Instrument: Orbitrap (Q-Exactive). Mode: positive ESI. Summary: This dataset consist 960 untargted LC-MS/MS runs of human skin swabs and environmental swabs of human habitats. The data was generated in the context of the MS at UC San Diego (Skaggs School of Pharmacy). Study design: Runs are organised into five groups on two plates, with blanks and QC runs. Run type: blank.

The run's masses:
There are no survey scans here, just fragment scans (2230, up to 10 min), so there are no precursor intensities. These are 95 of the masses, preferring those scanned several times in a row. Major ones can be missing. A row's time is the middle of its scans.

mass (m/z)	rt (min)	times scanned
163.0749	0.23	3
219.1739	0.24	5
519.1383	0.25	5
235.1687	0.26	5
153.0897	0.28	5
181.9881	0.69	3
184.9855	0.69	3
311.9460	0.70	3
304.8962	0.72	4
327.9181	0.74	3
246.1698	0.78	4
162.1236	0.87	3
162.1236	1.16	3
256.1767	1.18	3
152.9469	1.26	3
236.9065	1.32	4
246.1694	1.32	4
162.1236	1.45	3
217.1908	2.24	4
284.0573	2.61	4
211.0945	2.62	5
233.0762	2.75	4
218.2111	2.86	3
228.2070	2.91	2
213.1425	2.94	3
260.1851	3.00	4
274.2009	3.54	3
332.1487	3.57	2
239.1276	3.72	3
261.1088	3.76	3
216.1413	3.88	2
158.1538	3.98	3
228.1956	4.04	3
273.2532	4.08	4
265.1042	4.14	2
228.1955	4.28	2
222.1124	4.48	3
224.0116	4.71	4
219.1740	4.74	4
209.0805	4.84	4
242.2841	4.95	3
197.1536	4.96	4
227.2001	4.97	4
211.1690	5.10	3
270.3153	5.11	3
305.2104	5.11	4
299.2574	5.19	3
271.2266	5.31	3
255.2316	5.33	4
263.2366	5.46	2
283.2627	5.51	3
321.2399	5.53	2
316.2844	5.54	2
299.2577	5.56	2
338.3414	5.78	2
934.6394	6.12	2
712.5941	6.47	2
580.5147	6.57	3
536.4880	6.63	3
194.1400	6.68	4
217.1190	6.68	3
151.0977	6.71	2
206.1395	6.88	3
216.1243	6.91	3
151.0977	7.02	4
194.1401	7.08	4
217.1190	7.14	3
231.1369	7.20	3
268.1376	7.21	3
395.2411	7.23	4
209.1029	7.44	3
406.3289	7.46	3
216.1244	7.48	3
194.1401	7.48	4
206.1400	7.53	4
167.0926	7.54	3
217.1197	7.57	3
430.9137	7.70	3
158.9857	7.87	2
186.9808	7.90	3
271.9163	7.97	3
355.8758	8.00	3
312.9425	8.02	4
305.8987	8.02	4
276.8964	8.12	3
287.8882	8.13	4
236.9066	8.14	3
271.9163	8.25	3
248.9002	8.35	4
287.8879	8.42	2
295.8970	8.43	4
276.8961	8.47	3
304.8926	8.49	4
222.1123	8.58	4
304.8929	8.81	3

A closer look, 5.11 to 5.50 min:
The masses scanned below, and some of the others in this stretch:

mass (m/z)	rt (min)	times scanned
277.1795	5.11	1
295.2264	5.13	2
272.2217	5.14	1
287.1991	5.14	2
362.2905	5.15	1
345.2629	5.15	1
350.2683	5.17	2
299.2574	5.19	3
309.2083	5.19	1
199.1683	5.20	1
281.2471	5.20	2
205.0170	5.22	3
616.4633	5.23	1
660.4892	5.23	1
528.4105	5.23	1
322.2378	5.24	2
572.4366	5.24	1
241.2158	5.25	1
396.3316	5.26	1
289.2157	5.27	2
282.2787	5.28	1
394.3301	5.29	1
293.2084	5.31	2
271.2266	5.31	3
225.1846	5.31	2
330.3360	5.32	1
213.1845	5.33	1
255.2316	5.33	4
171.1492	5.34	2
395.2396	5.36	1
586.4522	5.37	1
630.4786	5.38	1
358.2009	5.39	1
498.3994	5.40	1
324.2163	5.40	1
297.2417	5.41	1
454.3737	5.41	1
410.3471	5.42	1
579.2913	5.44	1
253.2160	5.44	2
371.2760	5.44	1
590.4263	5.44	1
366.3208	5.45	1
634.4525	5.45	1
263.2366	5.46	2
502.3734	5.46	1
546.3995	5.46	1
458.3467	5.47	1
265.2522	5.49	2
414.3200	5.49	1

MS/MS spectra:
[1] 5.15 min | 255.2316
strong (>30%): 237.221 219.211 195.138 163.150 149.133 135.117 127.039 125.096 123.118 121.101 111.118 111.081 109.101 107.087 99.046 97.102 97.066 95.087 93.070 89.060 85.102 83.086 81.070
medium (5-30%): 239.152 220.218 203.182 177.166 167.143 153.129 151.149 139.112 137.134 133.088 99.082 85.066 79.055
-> Composition C16H31O2+; not identified further. Class: Fatty Acyls.
Peak assignments: 81.070 = C6H9+; 83.086 = C6H11+; 85.102 = C6H13+; 93.070 = C7H9+; 97.102 = C7H13+; 109.101 = C8H13+; 111.081 = C7H11O+; 121.101 = C9H13+; 125.096 = C8H13O+; 135.117 = C10H15+; 139.112 = C9H15O+; 151.149 = C11H19+; 167.143 = C11H19O+ (loss of C5H12O); 219.211 = C16H27+ (loss of 2 H2O); 237.221 = C16H29O+ (loss of H2O)

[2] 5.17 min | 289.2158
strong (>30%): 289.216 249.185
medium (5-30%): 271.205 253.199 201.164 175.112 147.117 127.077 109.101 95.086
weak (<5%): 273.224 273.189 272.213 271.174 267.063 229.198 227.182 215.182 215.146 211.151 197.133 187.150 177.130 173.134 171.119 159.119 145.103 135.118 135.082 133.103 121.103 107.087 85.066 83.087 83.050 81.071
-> Composition C19H29O2+; not identified further.
Peak assignments: 81.071 = C6H9+; 83.087 = C6H11+; 95.086 = C7H11+; 109.101 = C8H13+; 135.118 = C10H15+; 147.117 = C11H15+; 173.134 = C13H17+; 175.112 = C12H15O+; 201.164 = C15H21+ (loss of C4H8O2); 249.185 = C16H25O2+ (loss of C3H4); 289.216 = C19H29O2+ precursor

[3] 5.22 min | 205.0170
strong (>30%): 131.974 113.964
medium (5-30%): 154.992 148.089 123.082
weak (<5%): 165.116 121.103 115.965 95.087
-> Reads as iron adduct ion (FeC7H9N4+).

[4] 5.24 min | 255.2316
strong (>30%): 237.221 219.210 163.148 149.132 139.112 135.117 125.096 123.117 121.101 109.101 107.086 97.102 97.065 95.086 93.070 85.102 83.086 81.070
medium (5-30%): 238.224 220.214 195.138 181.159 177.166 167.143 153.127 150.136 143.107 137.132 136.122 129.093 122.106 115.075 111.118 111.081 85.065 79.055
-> Composition C16H31O2+; not identified further.
Peak assignments: 79.055 = C6H7+; 81.070 = C6H9+; 83.086 = C6H11+; 85.065 = C5H9O+; 85.102 = C6H13+; 93.070 = C7H9+; 95.086 = C7H11+; 97.065 = C6H9O+; 97.102 = C7H13+; 107.086 = C8H11+; 109.101 = C8H13+; 111.081 = C7H11O+; 115.075 = C6H11O2+; 121.101 = C9H13+; 123.117 = C9H15+; 125.096 = C8H13O+; 135.117 = C10H15+; 137.132 = C10H17+; 139.112 = C9H15O+; 143.107 = C8H15O2+; 153.127 = C10H17O+; 167.143 = C11H19O+ (loss of C5H12O); 181.159 = C12H21O+ (loss of C4H10O); 219.210 = C16H27+ (loss of 2 H2O); 237.221 = C16H29O+ (loss of H2O)

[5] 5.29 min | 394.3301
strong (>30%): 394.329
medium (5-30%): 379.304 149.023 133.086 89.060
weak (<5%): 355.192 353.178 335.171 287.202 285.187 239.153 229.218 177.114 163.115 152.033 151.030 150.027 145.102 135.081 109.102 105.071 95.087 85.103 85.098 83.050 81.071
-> Small ions: 149.023 C8H5O3+, 133.086 C6H13O3+, 89.060 C4H9O2+. Possible markers: 149.023 (phthalate), 133.086 (polyethylene glycol unit), 89.060 (polyethylene glycol unit).

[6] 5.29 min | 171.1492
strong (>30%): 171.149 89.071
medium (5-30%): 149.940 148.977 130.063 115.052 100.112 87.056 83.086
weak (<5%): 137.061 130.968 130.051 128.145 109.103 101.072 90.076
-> Likely formula C9H18N2O ([M+H]+, ion C9H19N2O+).
Peak assignments: 83.086 = C6H11+ (loss of C3H8N2O); 87.056 = C3H7N2O+ (loss of C6H12); 89.071 = C3H9N2O+ (loss of C6H10); 100.112 = C6H14N+ (loss of C3H5NO); 171.149 = C9H19N2O+ precursor
Ranked candidates for C9H18N2O [M+H]+: 0.13 1-Cyclohexyl-3-ethylurea, CCNC(=O)NC1CCCCC1; 0.87 none of these

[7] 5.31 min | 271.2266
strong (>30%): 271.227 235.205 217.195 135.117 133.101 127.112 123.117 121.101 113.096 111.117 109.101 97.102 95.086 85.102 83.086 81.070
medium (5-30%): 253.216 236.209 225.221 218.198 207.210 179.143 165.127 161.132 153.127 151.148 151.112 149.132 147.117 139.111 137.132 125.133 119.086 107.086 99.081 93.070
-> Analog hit: 12-Hydroxy lauric acid | O=C(O)CCCCCCCCCCCO | [M+H]+ | delta +54.0470 | +C4H6. So [M+H]+ of C16H30O3. The formula is firmer than the structure.
Peak assignments: 81.070 = C6H9+; 83.086 = C6H11+; 85.102 = C6H13+; 93.070 = C7H9+; 95.086 = C7H11+; 97.102 = C7H13+; 99.081 = C6H11O+; 107.086 = C8H11+; 109.101 = C8H13+; 111.117 = C8H15+; 113.096 = C7H13O+; 121.101 = C9H13+; 123.117 = C9H15+; 125.133 = C9H17+; 127.112 = C8H15O+; 133.101 = C10H13+; 135.117 = C10H15+; 137.132 = C10H17+; 139.111 = C9H15O+; 147.117 = C11H15+; 149.132 = C11H17+; 151.148 = C11H19+; 153.127 = C10H17O+; 217.195 = C16H25+ (loss of 3 H2O); 235.205 = C16H27O+ (loss of 2 H2O); 253.216 = C16H29O2+ (loss of H2O); 271.227 = C16H31O3+ precursor

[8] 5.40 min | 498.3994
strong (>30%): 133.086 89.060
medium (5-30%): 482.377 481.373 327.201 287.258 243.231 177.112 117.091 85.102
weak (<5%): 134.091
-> Tentatively CCCCCCCCCCCOCCOCCOCCOCCOCCOCCOCCO or a related isomer (C25H52O8, [M+NH4]+). Class: Organooxygen compounds.
Peak assignments: 85.102 = C6H13+; 89.060 = C4H9O2+; 117.091 = C6H13O2+; 133.086 = C6H13O3+; 177.112 = C8H17O4+; 327.201 = C14H31O8+; 481.373 = C25H53O8+ (loss of NH3)

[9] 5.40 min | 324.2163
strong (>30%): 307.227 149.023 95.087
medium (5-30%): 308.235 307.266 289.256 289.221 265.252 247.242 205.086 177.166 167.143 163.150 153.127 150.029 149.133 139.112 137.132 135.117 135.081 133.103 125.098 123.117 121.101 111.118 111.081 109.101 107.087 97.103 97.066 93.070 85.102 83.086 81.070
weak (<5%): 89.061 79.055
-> Likely formula C18H26O4 ([M+NH4]+, ion C18H30NO4+).
Peak assignments: 81.070 = C6H9+; 83.086 = C6H11+; 85.102 = C6H13+; 93.070 = C7H9+; 109.101 = C8H13+; 111.081 = C7H11O+; 111.118 = C8H15+; 121.101 = C9H13+; 123.117 = C9H15+; 135.081 = C9H11O+; 135.117 = C10H15+; 137.132 = C10H17+; 139.112 = C9H15O+; 149.023 = C8H5O3+; 149.133 = C11H17+; 153.127 = C10H17O+; 167.143 = C11H19O+
Ranked candidates for C18H26O4 [M+NH4]+: 0.11 1-O-butyl 2-O-hexyl benzene-1,2-dicarboxylate, CCCCCCOC(=O)c1ccccc1C(=O)OCCCC; 0.89 none of these

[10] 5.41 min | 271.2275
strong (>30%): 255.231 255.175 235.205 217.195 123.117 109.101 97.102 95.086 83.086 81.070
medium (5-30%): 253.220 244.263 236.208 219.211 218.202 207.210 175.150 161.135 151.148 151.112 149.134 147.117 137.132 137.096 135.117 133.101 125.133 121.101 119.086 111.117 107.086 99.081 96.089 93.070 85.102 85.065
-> Likely formula C16H30O3 ([M+H]+, ion C16H31O3+).
Peak assignments: 81.070 = C6H9+; 83.086 = C6H11+; 85.065 = C5H9O+; 85.102 = C6H13+; 93.070 = C7H9+; 95.086 = C7H11+; 97.102 = C7H13+; 99.081 = C6H11O+; 107.086 = C8H11+; 109.101 = C8H13+; 111.117 = C8H15+; 119.086 = C9H11+; 121.101 = C9H13+; 123.117 = C9H15+; 125.133 = C9H17+; 133.101 = C10H13+; 135.117 = C10H15+; 137.096 = C9H13O+; 137.132 = C10H17+; 147.117 = C11H15+; 151.148 = C11H19+; 207.210 = C15H27+ (loss of CH2O2 + H2O); 217.195 = C16H25+ (loss of 3 H2O)

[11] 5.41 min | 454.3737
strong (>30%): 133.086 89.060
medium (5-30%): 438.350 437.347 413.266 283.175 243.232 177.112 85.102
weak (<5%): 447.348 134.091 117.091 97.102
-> Tentatively CCCCCCCCCCCOCCOCCOCCOCCOCCOCCO or a related isomer (C23H48O7, [M+NH4]+). Class: Organooxygen compounds.
Peak assignments: 85.102 = C6H13+; 89.060 = C4H9O2+; 97.102 = C7H13+; 117.091 = C6H13O2+; 133.086 = C6H13O3+; 177.112 = C8H17O4+; 243.232 = C15H31O2+

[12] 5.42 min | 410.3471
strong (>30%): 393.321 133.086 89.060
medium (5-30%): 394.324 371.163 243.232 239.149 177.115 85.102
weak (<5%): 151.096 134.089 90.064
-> Tentatively 2-[2-[2-[2-(2-undecoxyethoxy)ethoxy]ethoxy]ethoxy]ethanol, CCCCCCCCCCCOCCOCCOCCOCCOCCO or a related isomer (C21H44O6, [M+NH4]+). Class: Organooxygen compounds.
Peak assignments: 85.102 = C6H13+; 151.096 = C6H15O4+; 239.149 = C10H23O6+

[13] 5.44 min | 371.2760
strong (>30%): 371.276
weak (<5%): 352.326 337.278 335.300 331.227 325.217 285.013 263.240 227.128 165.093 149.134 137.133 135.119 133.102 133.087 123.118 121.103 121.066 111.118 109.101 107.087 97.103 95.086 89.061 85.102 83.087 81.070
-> Composition C19H40NaO5+; not identified further. This ion alone may not settle the call.

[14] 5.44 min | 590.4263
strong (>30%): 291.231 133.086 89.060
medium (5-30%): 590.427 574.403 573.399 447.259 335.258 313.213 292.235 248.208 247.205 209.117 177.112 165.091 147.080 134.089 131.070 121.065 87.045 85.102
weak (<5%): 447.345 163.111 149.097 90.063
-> Tentatively CCCCCCCCCc1ccc(OCCOCCOCCOCCOCCOCCOCCOCCO)cc1 or a related isomer (C31H56O9, [M+NH4]+). Class: Phenol ethers.
Peak assignments: 85.102 = C6H13+; 87.045 = C4H7O2+; 121.065 = C8H9O+; 131.070 = C6H11O3+; 147.080 = C10H11O+; 149.097 = C10H13O+; 163.111 = C11H15O+; 165.091 = C10H13O2+; 209.117 = C12H17O3+; 247.205 = C17H27O+; 447.259 = C22H39O9+; 573.399 = C31H57O9+ (loss of NH3); 590.427 = C31H60NO9+ precursor
Ranked candidates for C31H56O9 [M+NH4]+: 0.30 CCCCCCCCCc1ccc(OCCOCCOCCOCCOCCOCCOCCOCCO)cc1; 0.20 CCCCCCC(C)(C)c1ccc(OCCOCCOCCOCCOCCOCCOCCOCCO)cc1; 0.50 none of these

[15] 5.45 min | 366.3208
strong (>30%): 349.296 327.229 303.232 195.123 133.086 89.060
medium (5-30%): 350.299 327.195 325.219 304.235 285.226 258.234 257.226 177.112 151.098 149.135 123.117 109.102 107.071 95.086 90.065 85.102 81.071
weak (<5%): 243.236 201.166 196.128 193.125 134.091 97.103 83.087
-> Likely formula C19H40O5 ([M+NH4]+, ion C19H44NO5+).
Peak assignments: 85.102 = C6H13+; 95.086 = C7H11+; 107.071 = C4H11O3+; 109.102 = C8H13+; 123.117 = C9H15+; 195.123 = C8H19O5+; 349.296 = C19H41O5+ (loss of NH3)
Ranked candidates for C19H40O5 [M+NH4]+: 0.38 2-[2-[2-(2-undecoxyethoxy)ethoxy]ethoxy]ethanol, CCCCCCCCCCCOCCOCCOCCOCCO; 0.62 none of these

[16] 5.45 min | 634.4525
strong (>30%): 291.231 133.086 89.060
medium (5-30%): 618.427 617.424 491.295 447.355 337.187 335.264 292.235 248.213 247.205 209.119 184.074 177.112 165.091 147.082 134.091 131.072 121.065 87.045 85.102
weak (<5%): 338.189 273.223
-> [M+NH4]+ of C33H60O10; best candidate, uncertain: Nonoxynol-9, CCCCCCCCCc1ccc(OCCOCCOCCOCCOCCOCCOCCOCCOCCO)cc1. Class: Phenol ethers.
Peak assignments: 85.102 = C6H13+; 87.045 = C4H7O2+; 89.060 = C4H9O2+; 121.065 = C8H9O+; 133.086 = C6H13O3+; 165.091 = C10H13O2+; 177.112 = C8H17O4+; 247.205 = C17H27O+; 273.223 = C19H29O+; 337.187 = C15H29O8+
Ranked candidates for C33H60O10 [M+NH4]+: 0.52 Nonoxynol-9, CCCCCCCCCc1ccc(OCCOCCOCCOCCOCCOCCOCCOCCOCCO)cc1; 0.07 CCC(C)CCC(CC)c1ccc(OCCOCCOCCOCCOCCOCCOCCOCCOCCO)cc1; 0.06 CCC(C)CC(C)(CC)c1ccc(OCCOCCOCCOCCOCCOCCOCCOCCOCCO)cc1; 0.05 CCCCCCC(C)(C)c1ccc(OCCOCCOCCOCCOCCOCCOCCOCCOCCO)cc1; 0.30 none of these

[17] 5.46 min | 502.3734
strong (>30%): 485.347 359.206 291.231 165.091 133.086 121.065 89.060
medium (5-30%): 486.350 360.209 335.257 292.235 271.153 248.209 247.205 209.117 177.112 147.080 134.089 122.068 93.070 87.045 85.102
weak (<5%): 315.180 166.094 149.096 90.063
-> Likely formula C27H48O7 ([M+NH4]+, ion C27H52NO7+). Class: Benzene and substituted derivatives.
Peak assignments: 85.102 = C6H13+; 87.045 = C4H7O2+; 93.070 = C7H9+; 121.065 = C8H9O+; 147.080 = C10H11O+; 149.096 = C10H13O+; 165.091 = C10H13O2+; 209.117 = C12H17O3+; 247.205 = C17H27O+
Ranked candidates for C27H48O7 [M+NH4]+: 0.21 CCCCCCC(C)(C)c1ccc(OCCOCCOCCOCCOCCOCCO)cc1; 0.14 CCCCCCCCCc1ccc(OCCOCCOCCOCCOCCOCCO)cc1; 0.65 none of these

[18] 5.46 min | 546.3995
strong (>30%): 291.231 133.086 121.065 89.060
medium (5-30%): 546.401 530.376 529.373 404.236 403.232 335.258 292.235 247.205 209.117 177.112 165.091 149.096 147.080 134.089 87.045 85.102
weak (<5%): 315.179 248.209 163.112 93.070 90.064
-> Tentatively CCCCCCCCCc1ccc(OCCOCCOCCOCCOCCOCCOCCO)cc1 or a related isomer (C29H52O8, [M+NH4]+). Class: Benzene and substituted derivatives.
Peak assignments: 85.102 = C6H13+; 87.045 = C4H7O2+; 93.070 = C7H9+; 121.065 = C8H9O+; 147.080 = C10H11O+; 149.096 = C10H13O+; 163.112 = C11H15O+; 165.091 = C10H13O2+; 209.117 = C12H17O3+; 247.205 = C17H27O+; 546.401 = C29H56NO8+ precursor
Ranked candidates for C29H52O8 [M+NH4]+: 0.22 CCCCCCCCCc1ccc(OCCOCCOCCOCCOCCOCCOCCO)cc1; 0.18 CCCCCCC(C)(C)c1ccc(OCCOCCOCCOCCOCCOCCOCCO)cc1; 0.60 none of these

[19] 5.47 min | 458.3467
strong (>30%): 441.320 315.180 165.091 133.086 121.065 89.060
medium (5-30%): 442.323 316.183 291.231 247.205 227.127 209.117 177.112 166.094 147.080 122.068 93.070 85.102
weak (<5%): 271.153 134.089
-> Composition C25H48NO6+; not identified further. Class: Benzene and substituted derivatives.
Peak assignments: 85.102 = C6H13+; 93.070 = C7H9+; 121.065 = C8H9O+; 147.080 = C10H11O+; 165.091 = C10H13O2+; 209.117 = C12H17O3+; 227.127 = C12H19O4+; 247.205 = C17H27O+

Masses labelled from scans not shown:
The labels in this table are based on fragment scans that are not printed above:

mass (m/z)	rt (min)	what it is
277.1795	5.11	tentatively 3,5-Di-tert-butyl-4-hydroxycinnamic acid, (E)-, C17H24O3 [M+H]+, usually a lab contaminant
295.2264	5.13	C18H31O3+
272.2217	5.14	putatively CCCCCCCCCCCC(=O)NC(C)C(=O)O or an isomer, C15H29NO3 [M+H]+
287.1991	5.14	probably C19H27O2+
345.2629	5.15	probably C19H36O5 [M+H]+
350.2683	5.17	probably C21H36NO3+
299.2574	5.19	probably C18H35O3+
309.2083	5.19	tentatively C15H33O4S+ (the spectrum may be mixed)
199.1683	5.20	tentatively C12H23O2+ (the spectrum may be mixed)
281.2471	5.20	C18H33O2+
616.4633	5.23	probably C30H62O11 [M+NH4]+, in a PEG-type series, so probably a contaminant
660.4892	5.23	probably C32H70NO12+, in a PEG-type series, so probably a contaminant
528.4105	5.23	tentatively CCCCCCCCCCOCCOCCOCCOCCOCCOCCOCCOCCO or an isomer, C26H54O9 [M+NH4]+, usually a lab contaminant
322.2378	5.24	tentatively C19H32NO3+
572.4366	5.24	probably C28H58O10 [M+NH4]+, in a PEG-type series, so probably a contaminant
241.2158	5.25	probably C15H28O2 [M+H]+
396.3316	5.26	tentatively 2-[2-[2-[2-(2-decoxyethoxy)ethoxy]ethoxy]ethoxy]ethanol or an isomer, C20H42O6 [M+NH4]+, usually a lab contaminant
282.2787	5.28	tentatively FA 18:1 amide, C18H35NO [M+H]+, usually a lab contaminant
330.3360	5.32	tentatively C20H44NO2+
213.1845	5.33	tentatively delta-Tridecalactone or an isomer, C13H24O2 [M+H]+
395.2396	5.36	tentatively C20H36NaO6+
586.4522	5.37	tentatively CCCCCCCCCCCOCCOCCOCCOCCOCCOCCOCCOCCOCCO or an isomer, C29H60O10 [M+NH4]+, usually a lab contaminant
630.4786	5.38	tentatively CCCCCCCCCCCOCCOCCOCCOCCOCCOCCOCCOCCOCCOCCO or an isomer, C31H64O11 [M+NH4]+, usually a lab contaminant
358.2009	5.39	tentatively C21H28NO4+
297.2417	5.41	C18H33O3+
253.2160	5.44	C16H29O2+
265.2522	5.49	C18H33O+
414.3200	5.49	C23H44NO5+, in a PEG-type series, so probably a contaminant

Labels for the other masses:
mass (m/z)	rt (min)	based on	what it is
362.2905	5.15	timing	probably [M+NH4]+ of the molecule that gives 345.2629 (C19H36O5)
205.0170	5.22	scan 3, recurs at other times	probably an iron adduct ion (perhaps background, or a peak's tail)
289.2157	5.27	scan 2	C19H29O2+
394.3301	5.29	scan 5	unknown
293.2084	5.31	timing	probably [M+Na]+ of the molecule that gives 271.2266 (C16H30O3)
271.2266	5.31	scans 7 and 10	probably C16H30O3 [M+H]+
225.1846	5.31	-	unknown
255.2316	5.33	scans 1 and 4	C16H31O2+
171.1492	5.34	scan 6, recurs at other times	probably C9H18N2O [M+H]+ (perhaps background, or a peak's tail)
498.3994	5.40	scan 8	tentatively CCCCCCCCCCCOCCOCCOCCOCCOCCOCCOCCO or an isomer, C25H52O8 [M+NH4]+, usually a lab contaminant
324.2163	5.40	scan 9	probably C18H26O4 [M+NH4]+
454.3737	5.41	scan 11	tentatively CCCCCCCCCCCOCCOCCOCCOCCOCCOCCO or an isomer, C23H48O7 [M+NH4]+, usually a lab contaminant
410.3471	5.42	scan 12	tentatively 2-[2-[2-[2-(2-undecoxyethoxy)ethoxy]ethoxy]ethoxy]ethanol or an isomer, C21H44O6 [M+NH4]+, usually a lab contaminant
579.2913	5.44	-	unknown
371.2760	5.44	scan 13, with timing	probably [M+Na]+ of the molecule that gives 366.3208 (C19H40O5), in a PEG-type series, so probably a contaminant
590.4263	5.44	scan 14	tentatively CCCCCCCCCc1ccc(OCCOCCOCCOCCOCCOCCOCCOCCO)cc1 or an isomer, C31H56O9 [M+NH4]+, usually a lab contaminant
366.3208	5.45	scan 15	probably C19H40O5 [M+NH4]+, in a PEG-type series, so probably a contaminant
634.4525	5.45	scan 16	tentatively Nonoxynol-9, C33H60O10 [M+NH4]+, usually a lab contaminant
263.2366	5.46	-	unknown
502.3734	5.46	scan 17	probably C27H48O7 [M+NH4]+, in a PEG-type series, so probably a contaminant
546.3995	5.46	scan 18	tentatively CCCCCCCCCc1ccc(OCCOCCOCCOCCOCCOCCOCCO)cc1 or an isomer, C29H52O8 [M+NH4]+, usually a lab contaminant
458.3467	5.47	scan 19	C25H48NO6+, in a PEG-type series, so probably a contaminant

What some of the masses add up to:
- At 5.15 min, 2 masses probably come from one molecule, C19H36O5: 345.2629 [M+H]+ and 362.2905 [M+NH4]+.
- At 5.31 min, 2 masses probably come from one molecule, C16H30O3: 271.2266 [M+H]+ and 293.2084 [M+Na]+.
- At 5.45 min, 2 masses probably come from one molecule, C19H40O5, in a PEG-type series, so probably a contaminant: 366.3208 [M+NH4]+ and 371.2760 [M+Na]+.